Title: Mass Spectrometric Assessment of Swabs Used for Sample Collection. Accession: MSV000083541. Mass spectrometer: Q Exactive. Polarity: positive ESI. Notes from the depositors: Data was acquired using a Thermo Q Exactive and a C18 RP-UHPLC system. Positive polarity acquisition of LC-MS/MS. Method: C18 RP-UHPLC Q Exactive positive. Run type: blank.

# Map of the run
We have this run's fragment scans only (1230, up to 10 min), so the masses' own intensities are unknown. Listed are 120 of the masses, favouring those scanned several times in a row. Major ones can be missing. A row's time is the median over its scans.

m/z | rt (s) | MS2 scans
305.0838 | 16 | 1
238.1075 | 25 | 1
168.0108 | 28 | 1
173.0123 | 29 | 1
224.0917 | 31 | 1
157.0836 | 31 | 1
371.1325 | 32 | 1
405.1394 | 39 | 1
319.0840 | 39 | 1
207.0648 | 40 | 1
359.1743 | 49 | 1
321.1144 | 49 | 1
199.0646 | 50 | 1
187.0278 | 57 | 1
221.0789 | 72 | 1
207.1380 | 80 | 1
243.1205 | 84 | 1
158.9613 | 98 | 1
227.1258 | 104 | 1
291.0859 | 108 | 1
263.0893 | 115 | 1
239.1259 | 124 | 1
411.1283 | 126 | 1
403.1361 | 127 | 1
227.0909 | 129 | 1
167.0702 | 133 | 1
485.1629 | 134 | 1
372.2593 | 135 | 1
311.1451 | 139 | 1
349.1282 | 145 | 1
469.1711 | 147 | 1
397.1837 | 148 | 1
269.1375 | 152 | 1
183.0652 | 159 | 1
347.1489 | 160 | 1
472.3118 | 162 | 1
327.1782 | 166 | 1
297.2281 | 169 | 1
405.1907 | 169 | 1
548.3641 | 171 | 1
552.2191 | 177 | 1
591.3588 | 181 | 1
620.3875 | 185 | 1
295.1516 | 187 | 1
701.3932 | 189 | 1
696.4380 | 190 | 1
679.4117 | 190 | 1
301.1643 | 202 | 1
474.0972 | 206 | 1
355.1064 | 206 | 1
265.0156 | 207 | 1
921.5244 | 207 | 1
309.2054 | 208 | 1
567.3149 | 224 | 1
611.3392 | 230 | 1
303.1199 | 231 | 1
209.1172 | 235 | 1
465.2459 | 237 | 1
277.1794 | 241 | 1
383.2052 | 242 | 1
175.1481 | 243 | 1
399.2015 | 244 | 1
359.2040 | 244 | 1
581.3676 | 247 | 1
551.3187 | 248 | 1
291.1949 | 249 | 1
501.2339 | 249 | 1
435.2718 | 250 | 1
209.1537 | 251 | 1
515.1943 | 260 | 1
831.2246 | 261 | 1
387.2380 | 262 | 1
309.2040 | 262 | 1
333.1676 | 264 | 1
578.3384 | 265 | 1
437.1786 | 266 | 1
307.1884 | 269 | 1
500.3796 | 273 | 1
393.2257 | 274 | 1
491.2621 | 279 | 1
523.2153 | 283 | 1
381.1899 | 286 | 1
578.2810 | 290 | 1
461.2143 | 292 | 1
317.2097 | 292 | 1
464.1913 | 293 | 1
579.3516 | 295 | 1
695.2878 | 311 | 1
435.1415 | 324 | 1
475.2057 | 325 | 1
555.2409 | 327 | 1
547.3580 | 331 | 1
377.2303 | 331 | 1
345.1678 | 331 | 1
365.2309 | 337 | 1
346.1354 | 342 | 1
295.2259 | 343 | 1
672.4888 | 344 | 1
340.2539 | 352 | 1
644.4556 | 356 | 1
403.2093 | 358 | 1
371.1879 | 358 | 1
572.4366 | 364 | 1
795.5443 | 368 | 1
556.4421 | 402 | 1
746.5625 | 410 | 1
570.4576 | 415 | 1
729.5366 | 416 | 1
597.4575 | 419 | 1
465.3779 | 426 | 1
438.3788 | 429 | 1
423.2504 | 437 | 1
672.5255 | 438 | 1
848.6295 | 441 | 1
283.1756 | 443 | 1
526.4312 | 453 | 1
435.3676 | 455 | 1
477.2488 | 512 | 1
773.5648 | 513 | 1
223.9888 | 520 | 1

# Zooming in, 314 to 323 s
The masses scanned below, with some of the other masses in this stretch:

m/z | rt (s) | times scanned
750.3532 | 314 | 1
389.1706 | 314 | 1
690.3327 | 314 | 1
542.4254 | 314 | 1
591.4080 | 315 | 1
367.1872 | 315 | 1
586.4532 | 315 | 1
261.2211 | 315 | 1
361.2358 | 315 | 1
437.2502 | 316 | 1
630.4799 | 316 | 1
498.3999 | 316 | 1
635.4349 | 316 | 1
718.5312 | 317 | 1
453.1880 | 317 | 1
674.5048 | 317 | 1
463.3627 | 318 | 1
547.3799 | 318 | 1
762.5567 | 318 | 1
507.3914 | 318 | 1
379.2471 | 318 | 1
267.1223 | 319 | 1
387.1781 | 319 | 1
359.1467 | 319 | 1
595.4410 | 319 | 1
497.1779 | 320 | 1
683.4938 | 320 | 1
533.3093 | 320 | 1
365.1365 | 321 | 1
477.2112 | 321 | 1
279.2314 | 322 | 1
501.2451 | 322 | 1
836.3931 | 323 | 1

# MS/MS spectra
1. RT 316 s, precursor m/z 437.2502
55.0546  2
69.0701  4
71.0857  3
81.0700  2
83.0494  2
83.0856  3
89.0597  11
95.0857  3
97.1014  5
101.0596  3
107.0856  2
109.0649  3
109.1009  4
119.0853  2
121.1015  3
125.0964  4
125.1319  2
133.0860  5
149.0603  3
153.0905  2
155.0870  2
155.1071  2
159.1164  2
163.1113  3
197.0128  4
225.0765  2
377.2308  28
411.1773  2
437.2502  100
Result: Ion formula probably C22H38NaO7+.
Peaks: 55.0546 = C4H7+; 69.0701 = C5H9+; 71.0857 = C5H11+; 81.0700 = C6H9+; 83.0494 = C5H7O+; 83.0856 = C6H11+; 89.0597 = C4H9O2+; 95.0857 = C7H11+; 97.1014 = C7H13+; 101.0596 = C5H9O2+; 107.0856 = C8H11+; 109.0649 = C7H9O+; 109.1009 = C8H13+; 119.0853 = C9H11+; 121.1015 = C9H13+; 125.0964 = C8H13O+; 125.1319 = C9H17+; 133.0860 = C6H13O3+; 149.0603 = C9H9O2+; 153.0905 = C9H13O2+; 155.1071 = C9H15O2+; 159.1164 = C12H15+; 163.1113 = C11H15O+; 225.0765 = C11H13O5+; 377.2308 = C20H34NaO5+; 437.2502 = C22H38NaO7+ (precursor)

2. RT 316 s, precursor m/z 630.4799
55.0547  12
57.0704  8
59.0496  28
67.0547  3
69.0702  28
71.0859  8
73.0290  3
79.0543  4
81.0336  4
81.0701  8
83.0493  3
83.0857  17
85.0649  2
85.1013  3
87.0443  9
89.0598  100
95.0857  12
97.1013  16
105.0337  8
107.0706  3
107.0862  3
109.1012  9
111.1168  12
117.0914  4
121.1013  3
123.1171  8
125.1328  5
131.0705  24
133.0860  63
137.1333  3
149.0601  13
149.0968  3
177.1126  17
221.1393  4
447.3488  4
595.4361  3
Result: Likely formula C31H64O11 ([M+NH4]+, ion C31H68NO11+).
Candidates for C31H64O11 [M+NH4]+, with the chance of each: CCCCCCCCCCCC(O)COCCOCCOCCOCCOCCOCCOCCOCCOCCO (in silico) (7%); CCCCCCCCCCCOCCOCCOCCOCCOCCOCCOCCOCCOCCOCCO (3%); none of these (90%)
Peaks: 55.0547 = C4H7+; 57.0704 = C4H9+; 59.0496 = C3H7O+; 69.0702 = C5H9+; 71.0859 = C5H11+; 81.0336 = C5H5O+; 81.0701 = C6H9+; 83.0857 = C6H11+; 87.0443 = C4H7O2+; 89.0598 = C4H9O2+; 95.0857 = C7H11+; 97.1013 = C7H13+; 105.0337 = C7H5O+; 109.1012 = C8H13+; 111.1168 = C8H15+; 123.1171 = C9H15+; 125.1328 = C9H17+; 131.0705 = C6H11O3+; 133.0860 = C6H13O3+; 149.0601 = C9H9O2+; 177.1126 = C8H17O4+; 221.1393 = C10H21O5+

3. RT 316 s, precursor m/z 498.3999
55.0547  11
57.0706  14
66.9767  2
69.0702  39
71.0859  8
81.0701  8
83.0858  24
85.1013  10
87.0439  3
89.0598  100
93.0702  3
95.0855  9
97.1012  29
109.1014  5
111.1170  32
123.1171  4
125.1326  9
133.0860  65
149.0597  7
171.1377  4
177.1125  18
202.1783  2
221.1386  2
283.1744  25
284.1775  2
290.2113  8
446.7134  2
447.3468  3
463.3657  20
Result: Likely formula C25H52O8 ([M+NH4]+, ion C25H56NO8+).
Candidates for C25H52O8 [M+NH4]+, with the chance of each: CCCCCCCCCCCC(O)COCCOCCOCCOCCOCCOCCO (in silico) (10%); CCCCCCCCCCCOCCOCCOCCOCCOCCOCCOCCO (4%); none of these (86%)
Peaks: 55.0547 = C4H7+; 57.0706 = C4H9+; 69.0702 = C5H9+; 71.0859 = C5H11+; 81.0701 = C6H9+; 83.0858 = C6H11+; 85.1013 = C6H13+; 89.0598 = C4H9O2+; 95.0855 = C7H11+; 97.1012 = C7H13+; 109.1014 = C8H13+; 111.1170 = C8H15+; 123.1171 = C9H15+; 125.1326 = C9H17+; 133.0860 = C6H13O3+; 149.0597 = C9H9O2+; 177.1125 = C8H17O4+; 283.1744 = C12H27O7+

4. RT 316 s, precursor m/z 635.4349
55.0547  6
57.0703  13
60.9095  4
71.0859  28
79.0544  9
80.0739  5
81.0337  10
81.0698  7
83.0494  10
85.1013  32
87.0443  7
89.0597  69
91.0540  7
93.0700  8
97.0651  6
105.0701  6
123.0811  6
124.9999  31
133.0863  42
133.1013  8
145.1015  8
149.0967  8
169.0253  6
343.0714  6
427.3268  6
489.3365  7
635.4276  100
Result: Comes out with scan 2, and the two masses fit one molecule, C31H64O11, as [M+NH4]+ there and [M+Na]+ here. From this scan alone: Small ions: 149.0967 C10H13O+, 145.1015 C11H13+, 133.1013 C10H13+, 133.0863 C6H13O3+, 123.0811 C8H11O+, 105.0701 C8H9+, 97.0651 C6H9O+, 93.0700 C7H9+, 91.0540 C7H7+, 89.0597 C4H9O2+, 87.0443 C4H7O2+, 85.1013 C6H13+, 83.0494 C5H7O+, 81.0698 C6H9+, 81.0337 C5H5O+, 79.0544 C6H7+, 71.0859 C5H11+, 57.0703 C4H9+, 55.0547 C4H7+. Formula: undetermined. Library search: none.

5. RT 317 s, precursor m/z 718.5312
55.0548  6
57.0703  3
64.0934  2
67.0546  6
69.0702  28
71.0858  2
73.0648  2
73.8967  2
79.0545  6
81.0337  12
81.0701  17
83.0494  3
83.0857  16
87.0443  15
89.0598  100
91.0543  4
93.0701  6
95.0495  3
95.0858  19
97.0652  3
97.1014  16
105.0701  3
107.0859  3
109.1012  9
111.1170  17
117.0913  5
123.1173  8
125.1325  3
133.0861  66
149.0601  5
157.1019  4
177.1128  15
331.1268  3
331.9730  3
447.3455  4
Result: Tentatively CCCCCCCCCCCOCCOCCOCCOCCOCCOCCOCCOCCOCCOCCOCCOCCO or a related isomer (C35H72O13, [M+NH4]+).
Candidates for C35H72O13 [M+NH4]+, with the chance of each: CCCCCCCCCCCOCCOCCOCCOCCOCCOCCOCCOCCOCCOCCOCCOCCO (24%); none of these (76%)
Peaks: 55.0548 = C4H7+; 67.0546 = C5H7+; 69.0702 = C5H9+; 79.0545 = C6H7+; 81.0337 = C5H5O+; 81.0701 = C6H9+; 83.0857 = C6H11+; 87.0443 = C4H7O2+; 89.0598 = C4H9O2+; 93.0701 = C7H9+; 95.0858 = C7H11+; 97.1014 = C7H13+; 109.1012 = C8H13+; 111.1170 = C8H15+; 117.0913 = C6H13O2+; 123.1173 = C9H15+; 133.0861 = C6H13O3+; 149.0601 = C9H9O2+; 157.1019 = C12H13+; 177.1128 = C8H17O4+

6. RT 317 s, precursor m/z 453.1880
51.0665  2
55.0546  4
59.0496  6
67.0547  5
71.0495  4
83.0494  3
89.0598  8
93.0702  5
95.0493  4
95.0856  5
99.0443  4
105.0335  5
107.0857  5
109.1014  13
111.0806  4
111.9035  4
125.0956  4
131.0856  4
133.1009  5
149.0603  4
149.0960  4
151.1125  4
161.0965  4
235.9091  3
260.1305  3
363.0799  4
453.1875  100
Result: Small ions: 151.1125 C10H15O+, 149.0960 C10H13O+, 133.1009 C10H13+, 131.0856 C10H11+, 111.0806 C7H11O+, 109.1014 C8H13+, 107.0857 C8H11+, 99.0443 C5H7O2+, 95.0856 C7H11+, 95.0493 C6H7O+, 93.0702 C7H9+, 89.0598 C4H9O2+, 83.0494 C5H7O+, 71.0495 C4H7O+, 67.0547 C5H7+, 59.0496 C3H7O+, 55.0546 C4H7+. Ranked ion formulas (unconfirmed): C19H34O10P+, score 0.34; C24H30NaO7+, score 0.09. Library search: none.

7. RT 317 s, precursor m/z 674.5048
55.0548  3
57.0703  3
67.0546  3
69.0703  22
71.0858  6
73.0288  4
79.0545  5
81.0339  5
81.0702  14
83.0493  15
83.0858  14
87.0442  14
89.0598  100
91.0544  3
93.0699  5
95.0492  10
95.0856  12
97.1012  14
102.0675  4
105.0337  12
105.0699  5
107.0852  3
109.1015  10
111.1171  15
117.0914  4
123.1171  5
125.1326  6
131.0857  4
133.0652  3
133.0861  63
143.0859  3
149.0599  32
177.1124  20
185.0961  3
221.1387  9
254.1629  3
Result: Tentatively CCCCCCCCCCCOCCOCCOCCOCCOCCOCCOCCOCCOCCOCCOCCO or a related isomer (C33H68O12, [M+NH4]+).
Peaks: 69.0703 = C5H9+; 71.0858 = C5H11+; 79.0545 = C6H7+; 81.0339 = C5H5O+; 81.0702 = C6H9+; 83.0493 = C5H7O+; 83.0858 = C6H11+; 87.0442 = C4H7O2+; 89.0598 = C4H9O2+; 93.0699 = C7H9+; 95.0492 = C6H7O+; 95.0856 = C7H11+; 97.1012 = C7H13+; 105.0337 = C7H5O+; 105.0699 = C8H9+; 109.1015 = C8H13+; 111.1171 = C8H15+; 123.1171 = C9H15+; 125.1326 = C9H17+; 131.0857 = C10H11+; 133.0861 = C6H13O3+; 149.0599 = C9H9O2+; 177.1124 = C8H17O4+; 221.1387 = C10H21O5+

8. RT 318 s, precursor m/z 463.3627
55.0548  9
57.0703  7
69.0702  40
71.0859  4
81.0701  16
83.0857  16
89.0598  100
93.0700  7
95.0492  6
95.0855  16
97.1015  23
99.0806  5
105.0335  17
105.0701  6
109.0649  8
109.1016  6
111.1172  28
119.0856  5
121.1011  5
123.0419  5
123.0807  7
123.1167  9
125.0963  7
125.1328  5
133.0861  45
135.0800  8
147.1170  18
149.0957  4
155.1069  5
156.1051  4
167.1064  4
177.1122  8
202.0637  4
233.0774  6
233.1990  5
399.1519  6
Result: Comes out with scan 3, and together they fit one molecule, C25H52O8, as [M+NH4]+ there and [M+H-H2O]+ here. Going by this scan only: Ranked ion formulas (unconfirmed): C25H51O7+, score 0.85. Top candidate: [M+H]+ of C25H50O7. Assuming C25H51O7+: fragment formulas: 167.1064 C10H15O2+, 155.1069 C9H15O2+, 149.0957 C10H13O+, 147.1170 C11H15+, 135.0800 C9H11O+, 125.1328 C9H17+, 125.0963 C8H13O+, 123.1167 C9H15+, 123.0807 C8H11O+, 121.1011 C9H13+, 119.0856 C9H11+, 111.1172 C8H15+, 109.1016 C8H13+, 109.0649 C7H9O+, 105.0701 C8H9+, 105.0335 C7H5O+, 99.0806 C6H11O+, 97.1015 C7H13+, 95.0855 C7H11+, 95.0492 C6H7O+, 93.0700 C7H9+, 83.0857 C6H11+, 81.0701 C6H9+, 71.0859 C5H11+, 69.0702 C5H9+, 57.0703 C4H9+, 55.0548 C4H7+. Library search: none. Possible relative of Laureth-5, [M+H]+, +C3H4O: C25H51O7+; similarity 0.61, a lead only.

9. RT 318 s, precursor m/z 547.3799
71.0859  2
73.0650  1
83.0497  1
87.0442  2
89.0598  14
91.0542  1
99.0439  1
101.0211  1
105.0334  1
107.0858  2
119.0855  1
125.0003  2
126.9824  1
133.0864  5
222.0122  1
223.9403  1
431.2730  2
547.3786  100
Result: Small ions: 133.0864 C6H13O3+, 119.0855 C9H11+, 107.0858 C8H11+, 91.0542 C7H7+, 89.0598 C4H9O2+, 87.0442 C4H7O2+, 83.0497 C5H7O+, 73.0650 C4H9O+, 71.0859 C5H11+. Formula: undetermined. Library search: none.

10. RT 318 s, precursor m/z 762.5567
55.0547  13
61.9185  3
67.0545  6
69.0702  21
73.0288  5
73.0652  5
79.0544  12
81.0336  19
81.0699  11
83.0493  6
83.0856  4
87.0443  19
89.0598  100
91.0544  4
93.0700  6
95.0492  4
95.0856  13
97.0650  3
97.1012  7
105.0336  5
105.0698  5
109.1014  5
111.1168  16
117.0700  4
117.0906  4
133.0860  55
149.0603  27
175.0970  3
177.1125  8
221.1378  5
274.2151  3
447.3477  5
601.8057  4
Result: Ion formula probably C37H80NO14+.
Peaks: 55.0547 = C4H7+; 67.0545 = C5H7+; 69.0702 = C5H9+; 73.0288 = C3H5O2+; 73.0652 = C4H9O+; 79.0544 = C6H7+; 81.0336 = C5H5O+; 81.0699 = C6H9+; 83.0493 = C5H7O+; 87.0443 = C4H7O2+; 89.0598 = C4H9O2+; 91.0544 = C7H7+; 93.0700 = C7H9+; 95.0492 = C6H7O+; 95.0856 = C7H11+; 97.1012 = C7H13+; 105.0336 = C7H5O+; 105.0698 = C8H9+; 109.1014 = C8H13+; 111.1168 = C8H15+; 117.0700 = C9H9+; 133.0860 = C6H13O3+; 149.0603 = C9H9O2+; 177.1125 = C8H17O4+; 221.1378 = C10H21O5+

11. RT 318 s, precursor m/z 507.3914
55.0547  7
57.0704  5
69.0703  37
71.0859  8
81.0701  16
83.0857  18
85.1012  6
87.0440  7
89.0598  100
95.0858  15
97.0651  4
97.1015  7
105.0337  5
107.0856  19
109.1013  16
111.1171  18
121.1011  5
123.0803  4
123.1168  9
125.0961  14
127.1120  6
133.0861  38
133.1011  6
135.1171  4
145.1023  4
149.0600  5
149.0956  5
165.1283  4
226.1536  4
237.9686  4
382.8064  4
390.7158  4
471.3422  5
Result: Small ions: 133.1011 C10H13+, 133.0861 C6H13O3+, 127.1120 C8H15O+, 125.0961 C8H13O+, 123.1168 C9H15+, 111.1171 C8H15+, 109.1013 C8H13+, 107.0856 C8H11+, 97.1015 C7H13+, 95.0858 C7H11+, 89.0598 C4H9O2+, 87.0440 C4H7O2+, 85.1012 C6H13+, 83.0857 C6H11+, 81.0701 C6H9+, 71.0859 C5H11+, 69.0703 C5H9+, 57.0704 C4H9+, 55.0547 C4H7+. Formula: undetermined. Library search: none.

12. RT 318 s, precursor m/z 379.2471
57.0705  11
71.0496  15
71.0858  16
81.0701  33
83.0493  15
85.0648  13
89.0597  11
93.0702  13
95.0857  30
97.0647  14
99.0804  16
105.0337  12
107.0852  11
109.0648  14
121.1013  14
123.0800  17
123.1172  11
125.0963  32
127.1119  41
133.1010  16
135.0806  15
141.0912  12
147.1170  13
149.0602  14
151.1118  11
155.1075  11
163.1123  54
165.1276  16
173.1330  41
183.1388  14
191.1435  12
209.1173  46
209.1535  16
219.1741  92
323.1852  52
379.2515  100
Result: Losses from the precursor: C4H8 to 323.1852. Ranked ion formulas (unconfirmed): C22H35O5+, score 0.86. Assuming C22H35O5+: assigned ions: 323.1852 C18H27O5+, 219.1741 C15H23O+, 209.1535 C13H21O2+, 209.1173 C12H17O3+, 191.1435 C13H19O+, 183.1388 C11H19O2+, 173.1330 C13H17+, 165.1276 C11H17O+, 163.1123 C11H15O+, 155.1075 C9H15O2+, 151.1118 C10H15O+, 149.0602 C9H9O2+, 147.1170 C11H15+, 141.0912 C8H13O2+, 135.0806 C9H11O+, 133.1010 C10H13+, 127.1119 C8H15O+, 125.0963 C8H13O+, 123.1172 C9H15+, 123.0800 C8H11O+, 121.1013 C9H13+, 109.0648 C7H9O+, 107.0852 C8H11+, 105.0337 C7H5O+, 99.0804 C6H11O+, 97.0647 C6H9O+, 95.0857 C7H11+, 93.0702 C7H9+, 85.0648 C5H9O+, 83.0493 C5H7O+, 81.0701 C6H9+, 71.0858 C5H11+, 71.0496 C4H7O+, 57.0705 C4H9+. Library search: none.

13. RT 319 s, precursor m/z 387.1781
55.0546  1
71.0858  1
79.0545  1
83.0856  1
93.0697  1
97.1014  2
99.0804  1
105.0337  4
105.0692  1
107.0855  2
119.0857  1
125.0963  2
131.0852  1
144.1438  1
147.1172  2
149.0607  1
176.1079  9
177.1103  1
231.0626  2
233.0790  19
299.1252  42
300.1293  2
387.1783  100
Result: Small ions: 147.1172 C11H15+, 125.0963 C8H13O+, 107.0855 C8H11+. Formula: undetermined. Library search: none.

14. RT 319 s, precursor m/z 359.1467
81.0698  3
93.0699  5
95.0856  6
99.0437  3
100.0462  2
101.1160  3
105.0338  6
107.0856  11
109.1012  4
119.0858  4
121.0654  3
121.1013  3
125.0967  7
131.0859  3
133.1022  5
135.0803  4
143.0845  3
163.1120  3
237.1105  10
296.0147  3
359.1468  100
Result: Ion formula probably C18H24NaO6+.
Peaks: 81.0698 = C6H9+; 93.0699 = C7H9+; 95.0856 = C7H11+; 99.0437 = C5H7O2+; 105.0338 = C7H5O+; 107.0856 = C8H11+; 109.1012 = C8H13+; 119.0858 = C9H11+; 121.0654 = C8H9O+; 121.1013 = C9H13+; 125.0967 = C8H13O+; 131.0859 = C10H11+; 133.1022 = C10H13+; 135.0803 = C9H11O+; 163.1120 = C11H15O+; 237.1105 = C11H18NaO4+; 359.1468 = C18H24NaO6+ (precursor)

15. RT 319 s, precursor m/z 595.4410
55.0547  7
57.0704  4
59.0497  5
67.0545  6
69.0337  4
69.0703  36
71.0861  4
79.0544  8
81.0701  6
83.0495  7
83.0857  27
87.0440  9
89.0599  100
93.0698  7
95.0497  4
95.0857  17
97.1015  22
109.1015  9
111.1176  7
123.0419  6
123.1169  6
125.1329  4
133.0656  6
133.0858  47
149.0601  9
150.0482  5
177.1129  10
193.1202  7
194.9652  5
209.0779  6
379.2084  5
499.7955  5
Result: Elutes with scan 2, and together they fit one molecule, C31H64O11, as [M+NH4]+ there and [M+H-H2O]+ here. So this ion is probably C31H63O10+.
Peaks: 55.0547 = C4H7+; 57.0704 = C4H9+; 59.0497 = C3H7O+; 67.0545 = C5H7+; 69.0703 = C5H9+; 71.0861 = C5H11+; 79.0544 = C6H7+; 81.0701 = C6H9+; 83.0495 = C5H7O+; 83.0857 = C6H11+; 87.0440 = C4H7O2+; 89.0599 = C4H9O2+; 93.0698 = C7H9+; 95.0497 = C6H7O+; 95.0857 = C7H11+; 97.1015 = C7H13+; 109.1015 = C8H13+; 111.1176 = C8H15+; 123.1169 = C9H15+; 125.1329 = C9H17+; 133.0656 = C9H9O+; 133.0858 = C6H13O3+; 149.0601 = C9H9O2+; 177.1129 = C8H17O4+

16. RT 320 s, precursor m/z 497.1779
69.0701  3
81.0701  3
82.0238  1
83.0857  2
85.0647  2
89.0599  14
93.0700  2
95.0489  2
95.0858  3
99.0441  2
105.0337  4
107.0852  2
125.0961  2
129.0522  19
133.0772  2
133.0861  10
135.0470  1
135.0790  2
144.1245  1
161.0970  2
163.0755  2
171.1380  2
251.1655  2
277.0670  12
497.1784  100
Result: Likely formula C25H30O9 ([M+Na]+, ion C25H30NaO9+). This scan alone may not settle the call.
Peaks: 69.0701 = C5H9+; 81.0701 = C6H9+; 83.0857 = C6H11+; 85.0647 = C5H9O+; 89.0599 = C4H9O2+; 93.0700 = C7H9+; 95.0489 = C6H7O+; 95.0858 = C7H11+; 99.0441 = C5H7O2+; 105.0337 = C7H5O+; 107.0852 = C8H11+; 125.0961 = C8H13O+; 129.0522 = C4H10NaO3+; 133.0861 = C6H13O3+; 135.0790 = C7H12NaO+; 161.0970 = C11H13O+; 163.0755 = C10H11O2+; 171.1380 = C10H19O2+; 251.1655 = C15H23O3+; 497.1784 = C25H30NaO9+ (precursor)

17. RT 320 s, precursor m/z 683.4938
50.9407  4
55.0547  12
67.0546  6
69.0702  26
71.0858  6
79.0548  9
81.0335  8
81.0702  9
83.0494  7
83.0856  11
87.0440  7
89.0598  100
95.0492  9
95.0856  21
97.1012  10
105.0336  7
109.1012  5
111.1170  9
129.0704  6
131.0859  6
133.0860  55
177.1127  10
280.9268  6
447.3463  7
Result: Appears at about the same time as scan 5, and together they fit one molecule, C35H72O13, as [M+NH4]+ there and [M+H-H2O]+ here. That would make the ion C35H71O12+.
Peaks: 55.0547 = C4H7+; 67.0546 = C5H7+; 69.0702 = C5H9+; 71.0858 = C5H11+; 79.0548 = C6H7+; 81.0335 = C5H5O+; 81.0702 = C6H9+; 83.0494 = C5H7O+; 83.0856 = C6H11+; 87.0440 = C4H7O2+; 89.0598 = C4H9O2+; 95.0492 = C6H7O+; 95.0856 = C7H11+; 97.1012 = C7H13+; 105.0336 = C7H5O+; 109.1012 = C8H13+; 111.1170 = C8H15+; 129.0704 = C10H9+; 131.0859 = C10H11+; 133.0860 = C6H13O3+; 177.1127 = C8H17O4+

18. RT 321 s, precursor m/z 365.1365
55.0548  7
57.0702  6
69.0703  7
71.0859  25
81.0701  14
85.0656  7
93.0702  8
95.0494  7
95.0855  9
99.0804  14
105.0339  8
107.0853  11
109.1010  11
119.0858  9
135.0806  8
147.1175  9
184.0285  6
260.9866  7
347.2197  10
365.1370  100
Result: Small ions: 147.1175 C11H15+, 135.0806 C9H11O+, 119.0858 C9H11+, 109.1010 C8H13+, 107.0853 C8H11+, 99.0804 C6H11O+, 95.0855 C7H11+, 95.0494 C6H7O+, 93.0702 C7H9+, 85.0656 C5H9O+, 81.0701 C6H9+, 71.0859 C5H11+, 69.0703 C5H9+, 57.0702 C4H9+, 55.0548 C4H7+. Ranked ion formulas (unconfirmed): C22H21O5+, score 0.23; C15H26O8P+, score 0.12. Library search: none.

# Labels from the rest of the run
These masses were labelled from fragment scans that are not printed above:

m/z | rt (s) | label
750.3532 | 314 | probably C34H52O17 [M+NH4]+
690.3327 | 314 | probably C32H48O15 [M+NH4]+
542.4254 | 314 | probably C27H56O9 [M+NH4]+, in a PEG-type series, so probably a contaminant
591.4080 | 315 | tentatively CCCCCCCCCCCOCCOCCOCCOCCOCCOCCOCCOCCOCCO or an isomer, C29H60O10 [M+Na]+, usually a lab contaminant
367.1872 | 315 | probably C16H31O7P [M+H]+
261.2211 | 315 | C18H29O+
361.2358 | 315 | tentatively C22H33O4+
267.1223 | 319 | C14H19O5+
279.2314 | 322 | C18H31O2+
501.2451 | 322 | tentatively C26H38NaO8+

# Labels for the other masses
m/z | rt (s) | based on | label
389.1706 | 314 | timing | probably [M+Na]+ of the molecule that gives 367.1872 (C16H31O7P)
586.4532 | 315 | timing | probably [M+NH4]+ of the molecule that gives 591.4080 (tentatively CCCCCCCCCCCOCCOCCOCCOCCOCCOCCOCCOCCOCCO or an isomer), usually a lab contaminant
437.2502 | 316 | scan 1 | tentatively C22H38NaO7+
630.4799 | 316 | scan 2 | probably C31H64O11 [M+NH4]+, in a PEG-type series, so probably a contaminant
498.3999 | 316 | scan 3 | probably C25H52O8 [M+NH4]+, in a PEG-type series, so probably a contaminant
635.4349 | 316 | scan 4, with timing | probably [M+Na]+ of the molecule that gives 630.4799 (C31H64O11), in a PEG-type series, so probably a contaminant
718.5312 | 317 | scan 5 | tentatively CCCCCCCCCCCOCCOCCOCCOCCOCCOCCOCCOCCOCCOCCOCCOCCO or an isomer, C35H72O13 [M+NH4]+, usually a lab contaminant
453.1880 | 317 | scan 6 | unknown
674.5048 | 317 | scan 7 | tentatively CCCCCCCCCCCOCCOCCOCCOCCOCCOCCOCCOCCOCCOCCOCCO or an isomer, C33H68O12 [M+NH4]+, usually a lab contaminant
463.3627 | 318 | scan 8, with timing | probably [M+H-H2O]+ of the molecule that gives 498.3999 (C25H52O8), in a PEG-type series, so probably a contaminant
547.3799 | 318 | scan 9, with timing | probably [M+Na]+ of the molecule that gives 542.4254 (C27H56O9), in a PEG-type series, so probably a contaminant
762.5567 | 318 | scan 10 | tentatively C37H80NO14+, in a PEG-type series, so probably a contaminant
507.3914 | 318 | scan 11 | unknown
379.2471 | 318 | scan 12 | unknown
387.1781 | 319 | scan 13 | unknown
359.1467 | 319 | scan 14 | tentatively C18H24NaO6+
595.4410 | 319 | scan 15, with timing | probably [M+H-H2O]+ of the molecule that gives 630.4799 (C31H64O11), in a PEG-type series, so probably a contaminant
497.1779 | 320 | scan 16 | probably C25H30O9 [M+Na]+
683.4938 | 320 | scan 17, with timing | probably [M+H-H2O]+ of the molecule that gives 718.5312 (C35H72O13), usually a lab contaminant
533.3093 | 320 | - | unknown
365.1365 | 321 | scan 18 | unknown
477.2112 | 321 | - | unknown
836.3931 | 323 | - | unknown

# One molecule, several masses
- At 314 s, 2 masses probably come from one molecule, C27H56O9, in a PEG-type series, so probably a contaminant: 542.4254 [M+NH4]+ and 547.3799 [M+Na]+.
- At 315 s, 2 masses probably come from one molecule, tentatively CCCCCCCCCCCOCCOCCOCCOCCOCCOCCOCCOCCOCCO or an isomer (C29H60O10), usually a lab contaminant: 591.4080 [M+Na]+ and 586.4532 [M+NH4]+.
- At 315 s, 2 masses probably come from one molecule, C16H31O7P: 367.1872 [M+H]+ and 389.1706 [M+Na]+.
- At 316 s, 3 masses probably come from one molecule, C31H64O11, in a PEG-type series, so probably a contaminant: 630.4799 [M+NH4]+, 635.4349 [M+Na]+ and 595.4410 [M+H-H2O]+.
- At 316 s, 2 masses probably come from one molecule, C25H52O8, in a PEG-type series, so probably a contaminant: 498.3999 [M+NH4]+ and 463.3627 [M+H-H2O]+.
- At 317 s, 2 masses probably come from one molecule, tentatively CCCCCCCCCCCOCCOCCOCCOCCOCCOCCOCCOCCOCCOCCOCCOCCO or an isomer (C35H72O13), usually a lab contaminant: 718.5312 [M+NH4]+ and 683.4938 [M+H-H2O]+.